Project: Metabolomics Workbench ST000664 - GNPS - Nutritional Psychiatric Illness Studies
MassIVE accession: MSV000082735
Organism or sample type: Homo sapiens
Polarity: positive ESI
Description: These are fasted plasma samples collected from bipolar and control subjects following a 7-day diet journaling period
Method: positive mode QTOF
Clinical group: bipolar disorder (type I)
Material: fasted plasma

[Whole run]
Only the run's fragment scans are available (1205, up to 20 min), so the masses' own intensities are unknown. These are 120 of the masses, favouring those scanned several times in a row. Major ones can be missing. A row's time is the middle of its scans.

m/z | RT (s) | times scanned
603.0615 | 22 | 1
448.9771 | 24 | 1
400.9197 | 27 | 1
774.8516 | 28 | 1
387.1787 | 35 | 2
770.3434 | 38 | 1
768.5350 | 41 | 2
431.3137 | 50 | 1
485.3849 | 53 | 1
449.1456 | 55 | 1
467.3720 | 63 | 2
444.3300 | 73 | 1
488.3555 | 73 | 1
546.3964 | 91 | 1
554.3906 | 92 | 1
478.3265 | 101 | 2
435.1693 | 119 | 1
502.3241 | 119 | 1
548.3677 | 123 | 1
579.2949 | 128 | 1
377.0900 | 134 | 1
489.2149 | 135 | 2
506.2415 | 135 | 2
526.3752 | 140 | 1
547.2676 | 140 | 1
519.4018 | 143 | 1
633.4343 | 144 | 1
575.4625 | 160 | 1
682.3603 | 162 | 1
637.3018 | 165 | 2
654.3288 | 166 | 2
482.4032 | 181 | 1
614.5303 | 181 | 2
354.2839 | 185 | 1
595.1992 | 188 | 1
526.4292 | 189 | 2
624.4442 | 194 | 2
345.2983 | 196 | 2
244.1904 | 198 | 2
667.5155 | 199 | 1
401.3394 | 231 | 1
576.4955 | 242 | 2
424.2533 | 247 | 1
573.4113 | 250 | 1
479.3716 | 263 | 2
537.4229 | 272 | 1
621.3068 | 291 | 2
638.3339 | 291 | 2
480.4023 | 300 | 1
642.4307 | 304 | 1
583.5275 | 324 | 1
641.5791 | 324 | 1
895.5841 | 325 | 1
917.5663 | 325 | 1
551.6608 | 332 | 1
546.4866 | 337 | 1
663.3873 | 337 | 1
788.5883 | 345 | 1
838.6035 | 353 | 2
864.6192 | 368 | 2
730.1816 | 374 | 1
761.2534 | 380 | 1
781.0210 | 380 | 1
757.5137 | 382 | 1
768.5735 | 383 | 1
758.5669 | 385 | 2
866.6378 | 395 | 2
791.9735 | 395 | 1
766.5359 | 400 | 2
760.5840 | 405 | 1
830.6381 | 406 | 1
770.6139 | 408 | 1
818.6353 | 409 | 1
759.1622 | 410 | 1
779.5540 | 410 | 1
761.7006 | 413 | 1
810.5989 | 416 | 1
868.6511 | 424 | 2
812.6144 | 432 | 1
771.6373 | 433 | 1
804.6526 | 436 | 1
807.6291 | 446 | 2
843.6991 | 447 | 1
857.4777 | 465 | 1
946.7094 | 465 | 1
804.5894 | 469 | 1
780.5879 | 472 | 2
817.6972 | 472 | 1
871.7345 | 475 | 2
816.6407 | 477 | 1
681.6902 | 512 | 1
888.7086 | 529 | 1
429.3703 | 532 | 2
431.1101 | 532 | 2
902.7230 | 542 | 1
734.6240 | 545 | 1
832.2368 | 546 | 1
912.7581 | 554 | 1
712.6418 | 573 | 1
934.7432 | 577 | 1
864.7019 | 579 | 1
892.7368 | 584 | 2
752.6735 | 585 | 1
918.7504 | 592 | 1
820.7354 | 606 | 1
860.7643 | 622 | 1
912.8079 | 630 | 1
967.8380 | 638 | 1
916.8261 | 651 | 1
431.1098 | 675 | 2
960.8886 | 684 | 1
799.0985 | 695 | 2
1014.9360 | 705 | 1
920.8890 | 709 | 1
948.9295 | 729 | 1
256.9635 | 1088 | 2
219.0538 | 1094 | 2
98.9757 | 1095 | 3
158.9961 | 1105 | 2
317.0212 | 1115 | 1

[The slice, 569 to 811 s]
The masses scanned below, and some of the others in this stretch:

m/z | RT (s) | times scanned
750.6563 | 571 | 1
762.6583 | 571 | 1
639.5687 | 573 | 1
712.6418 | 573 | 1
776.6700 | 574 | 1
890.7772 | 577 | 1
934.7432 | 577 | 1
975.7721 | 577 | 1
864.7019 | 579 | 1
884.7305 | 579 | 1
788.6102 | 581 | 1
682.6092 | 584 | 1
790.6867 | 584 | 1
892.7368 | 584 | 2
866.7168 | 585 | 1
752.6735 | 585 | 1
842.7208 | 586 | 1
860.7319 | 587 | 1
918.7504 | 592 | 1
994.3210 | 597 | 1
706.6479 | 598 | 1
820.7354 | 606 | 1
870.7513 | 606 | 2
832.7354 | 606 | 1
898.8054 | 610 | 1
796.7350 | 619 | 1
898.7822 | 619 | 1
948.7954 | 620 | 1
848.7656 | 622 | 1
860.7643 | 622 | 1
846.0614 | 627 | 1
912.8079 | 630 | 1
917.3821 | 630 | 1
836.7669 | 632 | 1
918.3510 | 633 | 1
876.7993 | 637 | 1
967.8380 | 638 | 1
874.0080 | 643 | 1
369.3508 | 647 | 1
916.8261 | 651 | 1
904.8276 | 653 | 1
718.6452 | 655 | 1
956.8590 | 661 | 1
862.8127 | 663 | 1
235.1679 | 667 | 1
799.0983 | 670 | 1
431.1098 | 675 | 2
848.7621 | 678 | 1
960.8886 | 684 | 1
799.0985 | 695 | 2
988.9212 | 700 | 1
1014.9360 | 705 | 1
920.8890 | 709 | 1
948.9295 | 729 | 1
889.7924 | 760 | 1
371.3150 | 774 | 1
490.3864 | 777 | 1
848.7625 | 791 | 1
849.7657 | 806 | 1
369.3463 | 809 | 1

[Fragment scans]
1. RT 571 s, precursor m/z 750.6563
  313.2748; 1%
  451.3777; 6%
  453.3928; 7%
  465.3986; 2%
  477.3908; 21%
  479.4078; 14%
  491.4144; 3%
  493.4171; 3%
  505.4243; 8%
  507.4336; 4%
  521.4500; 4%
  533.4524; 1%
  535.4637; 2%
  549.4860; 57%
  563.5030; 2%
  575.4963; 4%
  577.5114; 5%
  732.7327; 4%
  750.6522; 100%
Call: triacylglycerol; TG 43:2; C46H84O6; [M+NH4]+.
Fragment ions:
- m/z 549.4860 C35H65O4+
- m/z 505.4243 C32H57O4+
- m/z 479.4078 C30H55O4+
- m/z 453.3928 C28H53O4+
- m/z 451.3777 C28H51O4+

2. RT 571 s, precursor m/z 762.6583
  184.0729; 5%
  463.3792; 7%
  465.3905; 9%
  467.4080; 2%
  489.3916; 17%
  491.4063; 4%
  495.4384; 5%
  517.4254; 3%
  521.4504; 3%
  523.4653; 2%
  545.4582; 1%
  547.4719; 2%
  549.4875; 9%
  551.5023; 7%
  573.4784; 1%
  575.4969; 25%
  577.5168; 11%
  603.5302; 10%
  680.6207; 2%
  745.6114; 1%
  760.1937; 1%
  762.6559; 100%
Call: Level 3: TG 44:3 | C47H84O6 | [M+NH4]+.
Fragment ions:
- m/z 762.6559 precursor
- m/z 680.6207 C42H82NO5+ loss of C5H6O
- m/z 577.5168 C37H69O4+
- m/z 551.5023 C35H67O4+
- m/z 549.4875 C35H65O4+
- m/z 547.4719 C35H63O4+
- m/z 545.4582 C35H61O4+
- m/z 517.4254 C33H57O4+
- m/z 495.4384 C31H59O4+
- m/z 489.3916 C31H53O4+
- m/z 467.4080 C29H55O4+
- m/z 463.3792 C29H51O4+

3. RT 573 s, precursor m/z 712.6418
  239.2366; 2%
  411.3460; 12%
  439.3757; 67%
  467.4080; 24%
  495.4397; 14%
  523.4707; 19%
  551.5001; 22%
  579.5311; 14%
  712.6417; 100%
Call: Lipid: TG 40:0 (C43H82O6, [M+NH4]+). Only the total of carbons and double bonds is known.
Fragment ions:
- m/z 712.6417 precursor
- m/z 523.4707 C33H63O4+
- m/z 495.4397 C31H59O4+
- m/z 467.4080 C29H55O4+
- m/z 439.3757 C27H51O4+
- m/z 411.3460 C25H47O4+

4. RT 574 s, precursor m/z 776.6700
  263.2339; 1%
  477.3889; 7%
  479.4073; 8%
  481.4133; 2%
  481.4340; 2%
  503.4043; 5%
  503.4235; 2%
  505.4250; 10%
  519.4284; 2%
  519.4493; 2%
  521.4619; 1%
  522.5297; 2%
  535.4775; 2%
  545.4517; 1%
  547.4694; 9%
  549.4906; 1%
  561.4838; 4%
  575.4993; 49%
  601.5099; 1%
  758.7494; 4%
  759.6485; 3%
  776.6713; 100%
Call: Level 3: TG 45:3 | C48H86O6 | [M+NH4]+.
Fragment ions:
- m/z 776.6713 precursor
- m/z 759.6485 C48H87O6+ loss of NH3
- m/z 547.4694 C35H63O4+
- m/z 505.4250 C32H57O4+
- m/z 479.4073 C30H55O4+

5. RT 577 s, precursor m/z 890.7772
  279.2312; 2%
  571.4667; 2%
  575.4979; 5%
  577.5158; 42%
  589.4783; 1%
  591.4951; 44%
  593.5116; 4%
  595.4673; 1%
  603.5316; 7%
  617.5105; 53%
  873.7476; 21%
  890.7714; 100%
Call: The ion is best explained as C55H104NO7+.
Fragment ions:
- m/z 890.7714 precursor
- m/z 617.5105 C39H69O5+
- m/z 603.5316 C39H71O4+
- m/z 593.5116 C37H69O5+
- m/z 591.4951 C37H67O5+
- m/z 577.5158 C37H69O4+

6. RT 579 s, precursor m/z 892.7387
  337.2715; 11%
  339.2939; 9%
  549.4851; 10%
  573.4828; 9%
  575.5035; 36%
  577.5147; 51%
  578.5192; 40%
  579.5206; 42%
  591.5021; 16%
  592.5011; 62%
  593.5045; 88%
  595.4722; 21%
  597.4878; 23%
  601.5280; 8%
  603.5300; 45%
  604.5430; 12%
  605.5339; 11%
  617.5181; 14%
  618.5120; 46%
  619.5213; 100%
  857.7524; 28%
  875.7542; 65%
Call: Level 4: C57H98NO6+.
Fragment ions:
- m/z 619.5213 C38H69NO5+•
- m/z 618.5120 C38H68NO5+
- m/z 597.4878 C39H65O4+
- m/z 595.4722 C39H63O4+
- m/z 593.5045 C36H67NO5+•
- m/z 575.5035 C37H67O4+
- m/z 549.4851 C35H65O4+

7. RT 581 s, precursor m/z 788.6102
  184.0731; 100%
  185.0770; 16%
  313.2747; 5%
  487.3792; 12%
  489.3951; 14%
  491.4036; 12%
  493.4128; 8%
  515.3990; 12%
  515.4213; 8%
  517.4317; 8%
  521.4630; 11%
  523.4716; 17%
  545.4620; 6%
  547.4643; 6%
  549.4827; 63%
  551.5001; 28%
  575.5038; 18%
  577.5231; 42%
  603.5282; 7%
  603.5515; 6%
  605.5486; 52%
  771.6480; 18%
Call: Lipid: PC 36:1 (C44H86NO8P, [M+H]+). Sum composition; the individual chains are not resolved.
Fragment ions:
- m/z 605.5486 C39H73O4+
- m/z 577.5231 C37H69O4+
- m/z 575.5038 C37H67O4+
- m/z 523.4716 C33H63O4+
- m/z 515.4213 C30H60O4P+
- m/z 313.2747 C19H37O3+
- m/z 184.0731 C5H15NO4P+

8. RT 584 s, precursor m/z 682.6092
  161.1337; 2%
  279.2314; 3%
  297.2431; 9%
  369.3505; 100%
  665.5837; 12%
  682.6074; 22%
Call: [M+NH4]+ of CE 18:2;O, C45H76O3.
Fragment ions:
- m/z 682.6074 precursor
- m/z 665.5837 C45H77O3+ loss of NH3
- m/z 369.3505 C27H45+
- m/z 297.2431 C18H33O3+

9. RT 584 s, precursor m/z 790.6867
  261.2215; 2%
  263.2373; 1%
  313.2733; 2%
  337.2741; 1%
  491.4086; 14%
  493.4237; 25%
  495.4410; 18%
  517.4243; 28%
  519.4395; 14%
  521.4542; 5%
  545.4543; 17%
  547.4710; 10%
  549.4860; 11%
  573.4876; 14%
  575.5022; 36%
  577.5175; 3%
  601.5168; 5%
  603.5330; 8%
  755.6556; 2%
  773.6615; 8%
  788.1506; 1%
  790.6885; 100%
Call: [M+NH4]+ of TG 46:3, C49H88O6 (rule-based lipid annotation).
Fragment ions:
- m/z 790.6885 precursor
- m/z 773.6615 C49H89O6+ loss of NH3
- m/z 755.6556 C49H87O5+ loss of H2O + NH3
- m/z 603.5330 C39H71O4+
- m/z 601.5168 C39H69O4+
- m/z 577.5175 C37H69O4+
- m/z 575.5022 C37H67O4+
- m/z 573.4876 C37H65O4+
- m/z 549.4860 C35H65O4+
- m/z 547.4710 C35H63O4+
- m/z 545.4543 C35H61O4+
- m/z 521.4542 C33H61O4+
- m/z 519.4395 C33H59O4+
- m/z 517.4243 C33H57O4+
- m/z 495.4410 C31H59O4+
- m/z 493.4237 C31H57O4+
- m/z 491.4086 C31H55O4+
- m/z 313.2733 C19H37O3+
- m/z 261.2215 C18H29O+

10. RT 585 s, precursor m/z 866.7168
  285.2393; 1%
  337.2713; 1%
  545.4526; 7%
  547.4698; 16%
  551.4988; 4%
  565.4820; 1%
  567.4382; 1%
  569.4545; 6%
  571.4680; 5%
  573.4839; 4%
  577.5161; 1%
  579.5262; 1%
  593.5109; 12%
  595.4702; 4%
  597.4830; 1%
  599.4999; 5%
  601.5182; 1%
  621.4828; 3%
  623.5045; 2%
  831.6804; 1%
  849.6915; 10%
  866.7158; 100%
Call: triacylglycerol; TG 52:7; C55H92O6; [M+NH4]+. Only the total of carbons and double bonds is known.
Fragment ions:
- m/z 866.7158 precursor
- m/z 623.5045 C41H67O4+
- m/z 601.5182 C39H69O4+
- m/z 595.4702 C39H63O4+
- m/z 593.5109 C37H69O5+
- m/z 577.5161 C37H69O4+
- m/z 569.4545 C37H61O4+
- m/z 567.4382 C37H59O4+
- m/z 565.4820 C35H65O5+
- m/z 547.4698 C35H63O4+

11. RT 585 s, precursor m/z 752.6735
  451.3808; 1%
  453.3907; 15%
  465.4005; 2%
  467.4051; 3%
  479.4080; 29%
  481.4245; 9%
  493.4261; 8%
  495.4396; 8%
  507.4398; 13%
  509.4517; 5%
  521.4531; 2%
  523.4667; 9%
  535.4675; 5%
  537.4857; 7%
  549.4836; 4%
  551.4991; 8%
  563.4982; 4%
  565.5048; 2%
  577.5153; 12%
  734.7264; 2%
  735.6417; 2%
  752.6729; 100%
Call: [M+NH4]+ of TG 43:1, C46H86O6 (rule-based lipid annotation). Only the total of carbons and double bonds is known.
Fragment ions:
- m/z 752.6729 precursor
- m/z 537.4857 C34H65O4+
- m/z 507.4398 C32H59O4+
- m/z 495.4396 C31H59O4+
- m/z 493.4261 C31H57O4+
- m/z 481.4245 C30H57O4+
- m/z 479.4080 C30H55O4+
- m/z 451.3808 C28H51O4+

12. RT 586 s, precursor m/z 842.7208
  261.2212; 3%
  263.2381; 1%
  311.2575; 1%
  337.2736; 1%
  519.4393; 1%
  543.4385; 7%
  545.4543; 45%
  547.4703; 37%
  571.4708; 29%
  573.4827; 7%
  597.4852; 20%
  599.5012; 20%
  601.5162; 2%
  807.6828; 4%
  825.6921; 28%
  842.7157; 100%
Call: triacylglycerol; TG 50:5; C53H92O6; [M+NH4]+. Only the total of carbons and double bonds is known.
Fragment ions:
- m/z 842.7157 precursor
- m/z 825.6921 C53H93O6+ loss of NH3
- m/z 807.6828 C53H91O5+ loss of H2O + NH3
- m/z 601.5162 C39H69O4+
- m/z 599.5012 C39H67O4+
- m/z 597.4852 C39H65O4+
- m/z 571.4708 C37H63O4+
- m/z 547.4703 C35H63O4+
- m/z 545.4543 C35H61O4+
- m/z 543.4385 C35H59O4+
- m/z 261.2212 C18H29O+

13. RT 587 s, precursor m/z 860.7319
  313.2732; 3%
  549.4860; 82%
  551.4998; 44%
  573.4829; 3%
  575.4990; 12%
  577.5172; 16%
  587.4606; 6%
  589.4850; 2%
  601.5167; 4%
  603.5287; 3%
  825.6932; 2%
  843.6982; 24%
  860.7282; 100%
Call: Likely formula C53H94O7 ([M+NH4]+, ion C53H98NO7+).
Fragment ions:
- m/z 860.7282 precursor
- m/z 601.5167 C39H69O4+
- m/z 577.5172 C37H69O4+
- m/z 549.4860 C35H65O4+

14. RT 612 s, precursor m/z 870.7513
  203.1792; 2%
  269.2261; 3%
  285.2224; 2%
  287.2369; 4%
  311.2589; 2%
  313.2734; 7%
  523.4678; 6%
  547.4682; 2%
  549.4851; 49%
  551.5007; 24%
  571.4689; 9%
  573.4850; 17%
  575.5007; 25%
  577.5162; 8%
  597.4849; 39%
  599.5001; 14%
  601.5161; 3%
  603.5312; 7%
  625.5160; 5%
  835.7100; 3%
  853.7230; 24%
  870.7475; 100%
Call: Level 3: TG 52:5 | C55H96O6 | [M+NH4]+. Only the total of carbons and double bonds is known.
Fragment ions:
- m/z 870.7475 precursor
- m/z 625.5160 C41H69O4+
- m/z 603.5312 C39H71O4+
- m/z 601.5161 C39H69O4+
- m/z 599.5001 C39H67O4+
- m/z 597.4849 C39H65O4+
- m/z 577.5162 C37H69O4+
- m/z 575.5007 C37H67O4+
- m/z 573.4850 C37H65O4+
- m/z 571.4689 C37H63O4+
- m/z 551.5007 C35H67O4+
- m/z 549.4851 C35H65O4+
- m/z 313.2734 C19H37O3+
- m/z 311.2589 C19H35O3+
- m/z 287.2369 C20H31O+
- m/z 285.2224 C20H29O+
- m/z 269.2261 C20H29+
- m/z 203.1792 C15H23+

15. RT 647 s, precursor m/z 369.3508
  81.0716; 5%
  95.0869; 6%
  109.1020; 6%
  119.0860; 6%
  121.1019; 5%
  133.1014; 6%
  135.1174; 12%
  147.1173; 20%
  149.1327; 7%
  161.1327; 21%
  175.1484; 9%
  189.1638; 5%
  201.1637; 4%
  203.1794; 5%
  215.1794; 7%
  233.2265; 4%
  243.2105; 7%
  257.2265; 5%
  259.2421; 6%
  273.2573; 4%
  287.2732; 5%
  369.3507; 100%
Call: Composition C27H45+; not identified further. Class: Steroids and steroid derivatives.
Fragment ions:
- m/z 369.3507 precursor
- m/z 287.2732 C21H35+ loss of C6H10
- m/z 273.2573 C20H33+ loss of C7H12
- m/z 259.2421 C19H31+
- m/z 257.2265 C19H29+
- m/z 243.2105 C18H27+
- m/z 233.2265 C17H29+
- m/z 215.1794 C16H23+
- m/z 203.1794 C15H23+
- m/z 201.1637 C15H21+
- m/z 189.1638 C14H21+
- m/z 175.1484 C13H19+
- m/z 161.1327 C12H17+
- m/z 149.1327 C11H17+
- m/z 147.1173 C11H15+
- m/z 135.1174 C10H15+
- m/z 133.1014 C10H13+
- m/z 121.1019 C9H13+
- m/z 119.0860 C9H11+
- m/z 109.1020 C8H13+

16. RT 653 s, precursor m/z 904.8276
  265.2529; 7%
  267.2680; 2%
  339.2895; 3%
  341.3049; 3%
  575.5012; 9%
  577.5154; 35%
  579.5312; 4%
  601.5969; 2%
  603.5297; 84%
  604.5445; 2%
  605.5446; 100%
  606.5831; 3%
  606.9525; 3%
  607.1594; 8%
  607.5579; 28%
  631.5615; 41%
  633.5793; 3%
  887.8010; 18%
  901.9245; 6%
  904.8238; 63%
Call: The ion is best explained as C57H110NO6+.
Fragment ions:
- m/z 904.8238 precursor
- m/z 575.5012 C37H67O4+
- m/z 265.2529 C18H33O+

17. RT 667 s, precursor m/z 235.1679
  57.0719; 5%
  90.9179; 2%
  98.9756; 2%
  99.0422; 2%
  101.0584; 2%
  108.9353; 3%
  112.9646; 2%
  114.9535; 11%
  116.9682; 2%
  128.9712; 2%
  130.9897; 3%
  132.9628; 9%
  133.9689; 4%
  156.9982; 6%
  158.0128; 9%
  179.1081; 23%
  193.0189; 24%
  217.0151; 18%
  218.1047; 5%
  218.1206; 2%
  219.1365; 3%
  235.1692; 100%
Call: Best ion formula, uncertain: C15H23O2+. A better scan would help confirm this.

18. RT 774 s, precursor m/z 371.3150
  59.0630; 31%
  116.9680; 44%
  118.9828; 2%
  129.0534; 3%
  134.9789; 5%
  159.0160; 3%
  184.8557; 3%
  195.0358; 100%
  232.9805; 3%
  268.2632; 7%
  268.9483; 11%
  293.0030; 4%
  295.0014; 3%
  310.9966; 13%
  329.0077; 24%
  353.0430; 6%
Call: Best ion formula, uncertain: C22H43O4+. This spectrum alone may not be enough to confirm it. Some main peaks are unassigned, so the spectrum may be mixed.

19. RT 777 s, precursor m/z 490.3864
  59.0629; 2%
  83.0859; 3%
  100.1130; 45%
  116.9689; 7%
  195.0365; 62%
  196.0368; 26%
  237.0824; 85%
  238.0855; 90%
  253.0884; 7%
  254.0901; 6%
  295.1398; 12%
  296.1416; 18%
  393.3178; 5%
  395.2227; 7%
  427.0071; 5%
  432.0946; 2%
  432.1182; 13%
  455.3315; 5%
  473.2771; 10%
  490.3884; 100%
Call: Best ion formula, uncertain: C30H52NO4+. This spectrum alone may not be enough to confirm it.

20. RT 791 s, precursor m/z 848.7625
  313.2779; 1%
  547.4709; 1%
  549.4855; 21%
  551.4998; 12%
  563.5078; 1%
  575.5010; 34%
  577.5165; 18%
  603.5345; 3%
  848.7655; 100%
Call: [M+NH4]+ of TG 50:2, C53H98O6 (rule-based lipid annotation).
Fragment ions:
- m/z 848.7655 precursor
- m/z 603.5345 C39H71O4+
- m/z 577.5165 C37H69O4+
- m/z 575.5010 C37H67O4+
- m/z 549.4855 C35H65O4+

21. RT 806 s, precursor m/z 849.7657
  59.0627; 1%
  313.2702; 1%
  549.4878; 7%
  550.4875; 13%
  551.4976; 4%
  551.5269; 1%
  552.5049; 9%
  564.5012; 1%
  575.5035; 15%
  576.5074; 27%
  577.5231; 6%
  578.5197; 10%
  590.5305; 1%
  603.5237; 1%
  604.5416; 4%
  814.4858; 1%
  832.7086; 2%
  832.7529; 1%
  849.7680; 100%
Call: Best ion formula, uncertain: C53H102NO6+. The selected precursor is its M+1 isotope peak.

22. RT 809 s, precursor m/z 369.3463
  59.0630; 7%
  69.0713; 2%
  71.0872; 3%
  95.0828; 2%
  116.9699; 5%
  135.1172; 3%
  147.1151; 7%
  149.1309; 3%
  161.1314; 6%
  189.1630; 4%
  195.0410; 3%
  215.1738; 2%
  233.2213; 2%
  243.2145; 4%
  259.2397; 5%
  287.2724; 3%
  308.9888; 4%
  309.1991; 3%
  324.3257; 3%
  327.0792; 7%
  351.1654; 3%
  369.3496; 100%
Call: Best ion formula, uncertain: C25H46Na+. Possibly formed in the source.

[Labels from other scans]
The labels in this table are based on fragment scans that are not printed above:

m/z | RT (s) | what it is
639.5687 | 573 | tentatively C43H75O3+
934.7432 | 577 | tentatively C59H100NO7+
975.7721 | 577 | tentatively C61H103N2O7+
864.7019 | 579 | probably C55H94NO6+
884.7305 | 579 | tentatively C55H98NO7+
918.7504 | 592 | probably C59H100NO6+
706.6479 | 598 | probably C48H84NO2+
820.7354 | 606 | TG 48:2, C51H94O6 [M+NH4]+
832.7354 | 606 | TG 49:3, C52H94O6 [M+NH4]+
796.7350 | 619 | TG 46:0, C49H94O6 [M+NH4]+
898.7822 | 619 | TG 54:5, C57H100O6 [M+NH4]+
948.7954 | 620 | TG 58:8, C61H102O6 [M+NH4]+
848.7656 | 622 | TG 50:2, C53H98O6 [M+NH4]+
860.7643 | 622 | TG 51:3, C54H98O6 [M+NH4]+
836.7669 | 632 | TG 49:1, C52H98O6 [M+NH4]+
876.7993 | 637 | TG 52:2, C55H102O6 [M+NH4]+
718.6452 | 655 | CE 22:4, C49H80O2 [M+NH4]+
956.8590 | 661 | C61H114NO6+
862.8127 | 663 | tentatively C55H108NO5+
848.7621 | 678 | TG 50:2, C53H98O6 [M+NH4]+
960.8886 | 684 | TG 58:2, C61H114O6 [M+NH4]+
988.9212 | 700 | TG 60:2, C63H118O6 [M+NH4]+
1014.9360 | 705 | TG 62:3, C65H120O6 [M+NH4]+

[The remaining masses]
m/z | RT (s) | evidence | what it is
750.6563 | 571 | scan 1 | TG 43:2, C46H84O6 [M+NH4]+
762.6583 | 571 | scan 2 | TG 44:3, C47H84O6 [M+NH4]+
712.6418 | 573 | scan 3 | TG 40:0, C43H82O6 [M+NH4]+
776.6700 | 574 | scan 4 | TG 45:3, C48H86O6 [M+NH4]+
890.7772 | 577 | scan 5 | C55H104NO7+
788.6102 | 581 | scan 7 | PC 36:1, C44H86NO8P [M+H]+
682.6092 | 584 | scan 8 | CE 18:2;O, C45H76O3 [M+NH4]+
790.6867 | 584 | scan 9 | TG 46:3, C49H88O6 [M+NH4]+
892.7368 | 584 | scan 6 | C57H98NO6+
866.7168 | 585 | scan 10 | TG 52:7, C55H92O6 [M+NH4]+
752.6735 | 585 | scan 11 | TG 43:1, C46H86O6 [M+NH4]+
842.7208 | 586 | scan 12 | TG 50:5, C53H92O6 [M+NH4]+
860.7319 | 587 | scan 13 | probably C53H94O7 [M+NH4]+
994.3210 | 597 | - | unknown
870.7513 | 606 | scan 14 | TG 52:5, C55H96O6 [M+NH4]+
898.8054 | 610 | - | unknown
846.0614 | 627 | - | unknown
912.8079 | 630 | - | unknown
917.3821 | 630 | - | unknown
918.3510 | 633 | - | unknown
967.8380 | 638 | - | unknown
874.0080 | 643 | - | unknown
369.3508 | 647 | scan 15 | C27H45+
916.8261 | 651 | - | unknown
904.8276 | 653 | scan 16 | C57H110NO6+
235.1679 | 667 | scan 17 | tentatively C15H23O2+
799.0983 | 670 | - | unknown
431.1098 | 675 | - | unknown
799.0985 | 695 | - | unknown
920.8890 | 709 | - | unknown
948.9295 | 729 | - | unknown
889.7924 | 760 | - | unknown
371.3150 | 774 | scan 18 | tentatively C22H43O4+ (the spectrum may be mixed)
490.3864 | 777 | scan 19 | tentatively C30H52NO4+
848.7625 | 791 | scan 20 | TG 50:2, C53H98O6 [M+NH4]+
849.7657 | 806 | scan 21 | perhaps an isotope peak of C53H102NO6+
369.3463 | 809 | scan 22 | tentatively C25H46Na+